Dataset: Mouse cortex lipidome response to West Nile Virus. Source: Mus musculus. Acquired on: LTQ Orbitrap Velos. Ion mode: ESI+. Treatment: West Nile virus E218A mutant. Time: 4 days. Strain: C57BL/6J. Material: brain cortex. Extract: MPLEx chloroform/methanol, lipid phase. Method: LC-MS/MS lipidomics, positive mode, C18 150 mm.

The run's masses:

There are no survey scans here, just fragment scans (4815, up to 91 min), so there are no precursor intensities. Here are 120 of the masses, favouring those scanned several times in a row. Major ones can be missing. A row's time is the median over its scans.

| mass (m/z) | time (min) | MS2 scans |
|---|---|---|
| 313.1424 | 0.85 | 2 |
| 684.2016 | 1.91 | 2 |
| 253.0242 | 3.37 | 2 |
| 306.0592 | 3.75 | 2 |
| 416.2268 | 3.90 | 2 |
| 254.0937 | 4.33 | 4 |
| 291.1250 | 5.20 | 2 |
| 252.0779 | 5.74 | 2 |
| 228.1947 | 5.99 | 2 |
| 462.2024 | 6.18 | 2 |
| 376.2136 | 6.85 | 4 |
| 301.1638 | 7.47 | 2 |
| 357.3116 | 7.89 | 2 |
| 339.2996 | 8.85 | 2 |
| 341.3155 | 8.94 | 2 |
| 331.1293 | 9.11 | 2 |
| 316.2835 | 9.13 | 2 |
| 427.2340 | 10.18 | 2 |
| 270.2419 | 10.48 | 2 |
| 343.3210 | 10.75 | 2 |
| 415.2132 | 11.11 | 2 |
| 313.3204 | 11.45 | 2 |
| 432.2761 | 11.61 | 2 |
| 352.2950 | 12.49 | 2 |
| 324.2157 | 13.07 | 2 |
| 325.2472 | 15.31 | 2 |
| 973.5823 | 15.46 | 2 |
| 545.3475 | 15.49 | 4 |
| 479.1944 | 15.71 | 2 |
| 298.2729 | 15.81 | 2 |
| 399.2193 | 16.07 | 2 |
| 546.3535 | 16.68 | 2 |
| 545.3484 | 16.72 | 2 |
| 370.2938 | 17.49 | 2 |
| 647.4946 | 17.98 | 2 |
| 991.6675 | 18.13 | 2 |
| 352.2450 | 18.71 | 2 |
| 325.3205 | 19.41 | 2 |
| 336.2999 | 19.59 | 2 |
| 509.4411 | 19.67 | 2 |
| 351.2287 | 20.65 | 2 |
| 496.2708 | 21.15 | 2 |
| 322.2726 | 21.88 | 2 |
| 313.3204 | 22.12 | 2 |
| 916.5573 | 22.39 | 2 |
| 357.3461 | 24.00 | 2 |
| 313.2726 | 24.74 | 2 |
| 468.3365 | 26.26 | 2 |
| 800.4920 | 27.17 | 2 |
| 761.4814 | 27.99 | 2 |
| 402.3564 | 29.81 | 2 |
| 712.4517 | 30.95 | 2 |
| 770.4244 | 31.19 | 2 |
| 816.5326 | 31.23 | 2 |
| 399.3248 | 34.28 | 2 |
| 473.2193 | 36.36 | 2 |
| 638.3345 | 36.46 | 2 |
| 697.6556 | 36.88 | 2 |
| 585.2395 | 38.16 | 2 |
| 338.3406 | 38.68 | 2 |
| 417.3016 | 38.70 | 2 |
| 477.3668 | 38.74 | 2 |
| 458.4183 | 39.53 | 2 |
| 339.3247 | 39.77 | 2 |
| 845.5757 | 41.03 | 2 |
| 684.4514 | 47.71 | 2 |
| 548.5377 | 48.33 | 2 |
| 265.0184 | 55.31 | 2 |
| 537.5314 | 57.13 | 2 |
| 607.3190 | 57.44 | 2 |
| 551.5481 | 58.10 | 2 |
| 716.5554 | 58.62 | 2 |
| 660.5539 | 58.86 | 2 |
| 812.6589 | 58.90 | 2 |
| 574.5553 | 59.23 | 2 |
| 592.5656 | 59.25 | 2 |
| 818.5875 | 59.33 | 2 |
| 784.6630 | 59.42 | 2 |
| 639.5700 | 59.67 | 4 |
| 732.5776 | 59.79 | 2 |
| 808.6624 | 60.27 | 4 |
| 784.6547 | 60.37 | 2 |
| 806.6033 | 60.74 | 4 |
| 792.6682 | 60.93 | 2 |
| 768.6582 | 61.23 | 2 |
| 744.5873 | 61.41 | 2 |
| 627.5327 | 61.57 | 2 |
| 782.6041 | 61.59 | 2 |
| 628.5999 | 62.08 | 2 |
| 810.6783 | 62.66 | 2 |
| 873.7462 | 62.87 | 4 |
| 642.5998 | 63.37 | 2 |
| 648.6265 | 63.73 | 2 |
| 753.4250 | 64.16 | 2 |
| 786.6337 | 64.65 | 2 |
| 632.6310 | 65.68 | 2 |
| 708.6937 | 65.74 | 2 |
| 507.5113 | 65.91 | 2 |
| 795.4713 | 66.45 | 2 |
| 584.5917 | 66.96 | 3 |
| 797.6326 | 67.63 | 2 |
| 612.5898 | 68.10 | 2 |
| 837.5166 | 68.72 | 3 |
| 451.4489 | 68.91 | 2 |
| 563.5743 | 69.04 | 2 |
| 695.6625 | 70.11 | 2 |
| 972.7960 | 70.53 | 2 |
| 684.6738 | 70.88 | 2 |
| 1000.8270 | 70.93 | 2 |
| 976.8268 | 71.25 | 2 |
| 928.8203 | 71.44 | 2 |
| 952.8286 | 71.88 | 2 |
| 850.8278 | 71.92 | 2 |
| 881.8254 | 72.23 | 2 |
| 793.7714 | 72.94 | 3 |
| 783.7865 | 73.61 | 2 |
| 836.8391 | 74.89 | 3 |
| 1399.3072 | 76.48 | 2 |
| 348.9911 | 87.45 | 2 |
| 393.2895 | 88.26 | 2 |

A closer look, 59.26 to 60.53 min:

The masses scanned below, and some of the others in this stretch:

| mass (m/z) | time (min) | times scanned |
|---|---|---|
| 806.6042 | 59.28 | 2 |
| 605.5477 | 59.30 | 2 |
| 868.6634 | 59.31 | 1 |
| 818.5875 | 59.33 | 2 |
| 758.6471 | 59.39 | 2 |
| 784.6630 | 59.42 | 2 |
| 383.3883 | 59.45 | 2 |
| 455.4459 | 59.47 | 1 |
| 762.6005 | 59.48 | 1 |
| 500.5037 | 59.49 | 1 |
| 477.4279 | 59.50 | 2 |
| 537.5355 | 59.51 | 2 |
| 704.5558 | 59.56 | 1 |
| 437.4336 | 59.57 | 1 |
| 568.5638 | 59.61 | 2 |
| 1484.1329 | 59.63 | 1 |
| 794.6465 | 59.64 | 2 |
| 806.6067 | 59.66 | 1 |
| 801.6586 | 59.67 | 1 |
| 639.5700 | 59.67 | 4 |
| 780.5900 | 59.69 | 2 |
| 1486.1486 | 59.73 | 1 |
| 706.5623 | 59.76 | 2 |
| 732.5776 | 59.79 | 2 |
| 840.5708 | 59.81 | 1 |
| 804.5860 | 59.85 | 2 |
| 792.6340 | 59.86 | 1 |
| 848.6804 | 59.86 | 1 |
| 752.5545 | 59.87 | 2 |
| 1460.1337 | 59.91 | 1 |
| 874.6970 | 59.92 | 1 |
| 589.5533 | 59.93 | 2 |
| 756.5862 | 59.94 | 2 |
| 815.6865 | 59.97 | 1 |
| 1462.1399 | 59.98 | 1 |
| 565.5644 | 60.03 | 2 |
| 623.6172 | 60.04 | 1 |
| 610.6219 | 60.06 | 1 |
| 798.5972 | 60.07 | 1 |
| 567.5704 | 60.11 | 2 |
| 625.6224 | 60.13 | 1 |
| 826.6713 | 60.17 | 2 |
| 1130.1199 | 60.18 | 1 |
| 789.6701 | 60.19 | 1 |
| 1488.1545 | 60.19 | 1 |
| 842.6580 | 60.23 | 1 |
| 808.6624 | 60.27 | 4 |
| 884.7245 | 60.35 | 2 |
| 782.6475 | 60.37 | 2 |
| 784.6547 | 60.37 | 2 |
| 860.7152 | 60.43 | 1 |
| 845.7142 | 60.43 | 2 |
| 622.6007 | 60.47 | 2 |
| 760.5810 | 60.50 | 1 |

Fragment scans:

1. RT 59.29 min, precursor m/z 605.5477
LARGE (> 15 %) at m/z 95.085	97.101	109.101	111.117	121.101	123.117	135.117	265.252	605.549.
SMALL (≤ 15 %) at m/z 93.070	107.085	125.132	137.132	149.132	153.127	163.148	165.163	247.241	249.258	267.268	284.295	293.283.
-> Ion formula C39H73O4+; adduct and structure open. Likely class: Glycerolipids.
Annotated peaks: 93.070 C7H9+; 95.085 C7H11+; 97.101 C7H13+; 107.085 C8H11+; 109.101 C8H13+; 111.117 C8H15+; 121.101 C9H13+; 123.117 C9H15+; 125.132 C9H17+; 135.117 C10H15+; 137.132 C10H17+; 149.132 C11H17+; 153.127 C10H17O+; 163.148 C12H19+; 165.163 C12H21+; 247.241 C18H31+; 265.252 C18H33O+; 267.268 C18H35O+; 293.283 C20H37O+; 605.549 C39H73O4+ (precursor)

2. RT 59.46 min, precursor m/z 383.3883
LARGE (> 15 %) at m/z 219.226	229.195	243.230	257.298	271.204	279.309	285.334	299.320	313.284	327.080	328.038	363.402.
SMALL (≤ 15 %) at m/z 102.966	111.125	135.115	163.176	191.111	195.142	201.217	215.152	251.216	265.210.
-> Ion formula probably C25H51O2+. A better scan would help confirm this. Much of the strong signal is not assigned to this ion.

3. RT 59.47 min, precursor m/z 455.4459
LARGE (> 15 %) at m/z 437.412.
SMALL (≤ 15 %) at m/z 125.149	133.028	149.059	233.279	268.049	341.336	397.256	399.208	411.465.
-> Ion formula probably C29H59O3+. A better scan would help confirm this.

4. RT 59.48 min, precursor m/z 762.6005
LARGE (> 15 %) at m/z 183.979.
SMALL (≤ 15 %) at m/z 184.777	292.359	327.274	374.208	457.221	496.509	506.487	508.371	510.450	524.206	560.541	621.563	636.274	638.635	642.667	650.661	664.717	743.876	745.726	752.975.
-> A weak lead: PC 34:0, C42H84NO8P, [M+H]+. A better scan would help confirm this.

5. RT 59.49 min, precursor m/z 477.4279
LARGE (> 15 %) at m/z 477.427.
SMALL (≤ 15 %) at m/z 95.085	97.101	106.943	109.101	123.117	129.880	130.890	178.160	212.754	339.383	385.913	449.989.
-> Ion formula C31H57O3+; adduct and structure open.
Annotated peaks: 95.085 C7H11+; 97.101 C7H13+; 109.101 C8H13+; 123.117 C9H15+; 477.427 C31H57O3+ (precursor)

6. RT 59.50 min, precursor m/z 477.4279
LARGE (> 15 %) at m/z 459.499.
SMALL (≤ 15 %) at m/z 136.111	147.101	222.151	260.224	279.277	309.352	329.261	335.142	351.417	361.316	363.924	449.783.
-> Ion formula probably C31H57O3+. A better scan would help confirm this.

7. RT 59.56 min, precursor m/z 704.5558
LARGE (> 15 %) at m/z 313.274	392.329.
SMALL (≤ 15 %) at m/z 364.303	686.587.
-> C39H79NO7P+; most likely C39H78NO7P as [M+H]+. No structure assigned. Likely class: Glycerophospholipids.
Annotated peaks: 313.274 C19H37O3+; 392.329 C21H47NO3P+

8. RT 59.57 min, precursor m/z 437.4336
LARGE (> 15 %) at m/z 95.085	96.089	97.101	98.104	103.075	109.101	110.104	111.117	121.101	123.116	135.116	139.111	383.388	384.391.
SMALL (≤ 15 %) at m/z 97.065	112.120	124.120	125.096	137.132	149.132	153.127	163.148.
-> Ion formula probably C29H57O2+. This ion alone may not settle the call.
Annotated peaks: 95.085 C7H11+; 97.065 C6H9O+; 97.101 C7H13+; 103.075 C5H11O2+; 109.101 C8H13+; 111.117 C8H15+; 121.101 C9H13+; 123.116 C9H15+; 125.096 C8H13O+; 135.116 C10H15+; 137.132 C10H17+; 139.111 C9H15O+; 149.132 C11H17+; 153.127 C10H17O+; 163.148 C12H19+; 383.388 C25H51O2+

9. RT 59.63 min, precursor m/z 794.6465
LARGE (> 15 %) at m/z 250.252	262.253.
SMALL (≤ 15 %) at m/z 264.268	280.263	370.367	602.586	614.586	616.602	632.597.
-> A weak lead: HexCer 41:3;O2, C47H87NO8, [M+H]+.
Annotated peaks: 250.252 C17H32N+; 262.253 C18H32N+; 264.268 C18H34N+; 280.263 C18H34NO+; 614.586 C41H76NO2+; 616.602 C41H78NO2+

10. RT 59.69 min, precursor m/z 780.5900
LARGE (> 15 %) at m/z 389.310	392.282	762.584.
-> Ion formula probably C45H83NO7P+. Likely class: Glycerophospholipids. A better scan would help confirm this.

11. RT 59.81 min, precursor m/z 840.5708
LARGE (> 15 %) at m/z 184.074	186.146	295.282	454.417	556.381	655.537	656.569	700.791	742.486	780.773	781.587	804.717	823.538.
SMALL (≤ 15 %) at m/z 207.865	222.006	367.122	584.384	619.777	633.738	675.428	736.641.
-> Ion formula probably C46H83NO10P+.

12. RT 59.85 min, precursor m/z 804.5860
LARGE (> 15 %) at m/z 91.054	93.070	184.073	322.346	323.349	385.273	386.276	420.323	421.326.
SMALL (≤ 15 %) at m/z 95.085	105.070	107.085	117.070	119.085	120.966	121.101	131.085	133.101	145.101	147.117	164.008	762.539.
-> Ion formula C47H83NO7P+; adduct and structure open. Likely class: Glycerophospholipids.
Annotated peaks: 91.054 C7H7+; 93.070 C7H9+; 95.085 C7H11+; 105.070 C8H9+; 107.085 C8H11+; 117.070 C9H9+; 119.085 C9H11+; 121.101 C9H13+; 131.085 C10H11+; 133.101 C10H13+; 145.101 C11H13+; 147.117 C11H15+; 184.073 C5H15NO4P+; 322.346 C22H44N+; 385.273 C25H37O3+; 420.323 C22H47NO4P+; 762.539 C44H77NO7P+

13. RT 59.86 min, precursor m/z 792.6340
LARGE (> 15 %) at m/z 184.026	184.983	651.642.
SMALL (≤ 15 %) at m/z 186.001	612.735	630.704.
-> Ion formula probably C44H89NO8P+. The selected precursor is its M+2 isotope peak.

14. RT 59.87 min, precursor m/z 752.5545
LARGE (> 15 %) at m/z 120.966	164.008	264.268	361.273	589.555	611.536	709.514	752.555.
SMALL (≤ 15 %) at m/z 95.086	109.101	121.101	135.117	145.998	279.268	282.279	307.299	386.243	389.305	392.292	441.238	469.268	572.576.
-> A weak lead: PE 38:3, C43H80NO8P, [M+H-H2O]+. A better scan would help confirm this.
Annotated peaks: 95.086 C7H11+; 109.101 C8H13+; 121.101 C9H13+; 135.117 C10H15+; 264.268 C18H34N+; 279.268 C19H35O+; 307.299 C21H39O+; 361.273 C23H37O3+; 389.305 C25H41O3+; 392.292 C20H43NO4P+; 589.555 C39H73O3+; 611.536 C41H71O3+; 709.514 C41H74O7P+; 752.555 C43H79NO7P+ (precursor)

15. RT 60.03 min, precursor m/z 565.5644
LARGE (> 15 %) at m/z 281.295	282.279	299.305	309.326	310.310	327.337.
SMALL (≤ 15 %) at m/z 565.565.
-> [M+H]+ of C36H72N2O2; probably N-[2-(hexadecanoylamino)ethyl]octadecanamide, CCCCCCCCCCCCCCCCCC(=O)NCCNC(=O)CCCCCCCCCCCCCCC or a near isomer. Likely class: Fatty Acyls.
Annotated peaks: 281.295 C18H37N2+; 282.279 C18H36NO+; 299.305 C18H39N2O+; 309.326 C20H41N2+; 310.310 C20H40NO+; 327.337 C20H43N2O+; 565.565 C36H73N2O2+ (precursor)

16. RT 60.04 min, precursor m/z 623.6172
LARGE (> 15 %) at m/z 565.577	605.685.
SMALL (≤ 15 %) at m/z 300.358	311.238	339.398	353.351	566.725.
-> Reads as inorganic or metal-containing ion.

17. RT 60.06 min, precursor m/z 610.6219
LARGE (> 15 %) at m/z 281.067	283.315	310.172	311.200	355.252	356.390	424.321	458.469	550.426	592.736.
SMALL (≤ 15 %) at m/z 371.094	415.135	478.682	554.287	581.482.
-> Reads as siloxane background ion. A better scan would help confirm this.

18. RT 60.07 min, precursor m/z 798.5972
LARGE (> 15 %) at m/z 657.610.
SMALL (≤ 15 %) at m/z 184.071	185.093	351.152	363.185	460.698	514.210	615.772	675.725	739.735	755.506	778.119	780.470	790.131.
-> Ion formula probably C45H85NO8P+. Likely class: Glycerophospholipids.

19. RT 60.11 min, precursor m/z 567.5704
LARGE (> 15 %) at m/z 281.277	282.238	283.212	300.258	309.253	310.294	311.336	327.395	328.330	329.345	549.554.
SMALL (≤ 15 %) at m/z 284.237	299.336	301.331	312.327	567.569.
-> Ion formula probably C36H73N2O2+. The selected precursor is its M+2 isotope peak.

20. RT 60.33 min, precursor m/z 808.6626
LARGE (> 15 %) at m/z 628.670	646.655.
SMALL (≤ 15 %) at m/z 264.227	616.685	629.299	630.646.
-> Ion formula C48H90NO8+; adduct and structure open. A better scan would help confirm this.

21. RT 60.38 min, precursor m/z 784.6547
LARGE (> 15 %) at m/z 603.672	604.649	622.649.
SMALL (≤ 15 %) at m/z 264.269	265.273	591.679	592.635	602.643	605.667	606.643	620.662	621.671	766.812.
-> A weak lead: HexCer 40:2;O2, C46H87NO8, [M+H]+. The selected precursor is its M+2 isotope peak.

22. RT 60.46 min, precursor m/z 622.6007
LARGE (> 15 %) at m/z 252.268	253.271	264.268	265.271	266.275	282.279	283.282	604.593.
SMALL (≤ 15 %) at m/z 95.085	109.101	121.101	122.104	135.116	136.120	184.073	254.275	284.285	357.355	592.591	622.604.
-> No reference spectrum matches. No confident formula. Precursor loses H2O to 604.593. Low-mass fragments fit 121.101 C9H13+.

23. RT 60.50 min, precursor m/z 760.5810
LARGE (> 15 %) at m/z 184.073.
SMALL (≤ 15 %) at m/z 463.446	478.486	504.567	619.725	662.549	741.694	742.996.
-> phosphatidylcholine; PC 34:1; C42H82NO8P; [M+H]+.
Annotated peaks: 184.073 C5H15NO4P+; 662.549 C37H77NO6P+

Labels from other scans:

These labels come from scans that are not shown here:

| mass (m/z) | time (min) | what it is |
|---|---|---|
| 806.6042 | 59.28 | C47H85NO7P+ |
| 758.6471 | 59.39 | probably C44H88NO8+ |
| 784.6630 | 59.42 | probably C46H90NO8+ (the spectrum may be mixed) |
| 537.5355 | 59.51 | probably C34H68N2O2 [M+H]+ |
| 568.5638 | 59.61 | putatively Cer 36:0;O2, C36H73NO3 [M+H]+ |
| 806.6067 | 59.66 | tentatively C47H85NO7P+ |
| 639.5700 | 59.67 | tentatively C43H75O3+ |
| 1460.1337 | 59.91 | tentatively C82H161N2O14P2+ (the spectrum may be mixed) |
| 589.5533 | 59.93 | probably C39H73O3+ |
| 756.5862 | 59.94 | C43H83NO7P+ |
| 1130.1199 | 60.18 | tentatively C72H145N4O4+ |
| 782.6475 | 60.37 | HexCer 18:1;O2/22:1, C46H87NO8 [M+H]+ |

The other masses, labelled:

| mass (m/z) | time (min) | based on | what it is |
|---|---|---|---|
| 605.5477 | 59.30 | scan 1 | C39H73O4+ |
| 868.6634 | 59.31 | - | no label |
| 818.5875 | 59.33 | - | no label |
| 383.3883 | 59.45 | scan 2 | tentatively C25H51O2+ (the spectrum may be mixed) |
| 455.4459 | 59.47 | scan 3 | tentatively C29H59O3+ |
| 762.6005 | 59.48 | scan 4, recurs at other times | tentatively PC 34:0, C42H84NO8P [M+H]+ (perhaps background, or a peak's tail) |
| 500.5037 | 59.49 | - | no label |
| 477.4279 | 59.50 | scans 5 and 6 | C31H57O3+ |
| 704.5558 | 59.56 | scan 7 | probably C39H78NO7P [M+H]+ |
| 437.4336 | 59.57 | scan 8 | tentatively C29H57O2+ |
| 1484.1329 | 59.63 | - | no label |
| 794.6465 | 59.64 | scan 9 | tentatively HexCer 41:3;O2, C47H87NO8 [M+H]+ |
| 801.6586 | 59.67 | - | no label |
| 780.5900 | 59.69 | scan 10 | tentatively C45H83NO7P+ |
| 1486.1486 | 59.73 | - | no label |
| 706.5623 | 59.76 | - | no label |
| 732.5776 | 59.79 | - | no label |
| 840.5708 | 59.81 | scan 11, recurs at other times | tentatively C46H83NO10P+ (perhaps background, or a peak's tail) |
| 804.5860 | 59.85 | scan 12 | C47H83NO7P+ |
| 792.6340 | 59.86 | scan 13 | perhaps an isotope peak of C44H89NO8P+ |
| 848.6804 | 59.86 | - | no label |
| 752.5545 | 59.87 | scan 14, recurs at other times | tentatively PE 38:3, C43H80NO8P [M+H-H2O]+ (perhaps background, or a peak's tail) |
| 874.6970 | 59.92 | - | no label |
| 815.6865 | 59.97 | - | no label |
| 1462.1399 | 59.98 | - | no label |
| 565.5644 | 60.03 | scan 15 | likely N-[2-(hexadecanoylamino)ethyl]octadecanamide or an isomer, C36H72N2O2 [M+H]+, usually a lab contaminant |
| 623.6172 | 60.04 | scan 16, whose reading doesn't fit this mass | no label |
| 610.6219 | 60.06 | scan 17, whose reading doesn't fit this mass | no label |
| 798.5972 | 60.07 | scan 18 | tentatively C45H85NO8P+ |
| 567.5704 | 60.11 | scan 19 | perhaps an isotope peak of C36H73N2O2+ |
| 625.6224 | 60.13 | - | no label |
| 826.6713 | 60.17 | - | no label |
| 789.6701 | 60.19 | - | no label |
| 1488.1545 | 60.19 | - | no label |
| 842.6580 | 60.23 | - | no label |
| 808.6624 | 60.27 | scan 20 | probably C48H90NO8+ |
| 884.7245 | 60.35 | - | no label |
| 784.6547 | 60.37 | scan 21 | perhaps an isotope peak of C46H88NO8+ |
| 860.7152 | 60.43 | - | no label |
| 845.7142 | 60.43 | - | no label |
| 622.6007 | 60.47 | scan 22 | no label |
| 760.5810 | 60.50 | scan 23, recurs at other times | PC 34:1, C42H82NO8P [M+H]+ (perhaps background, or a peak's tail) |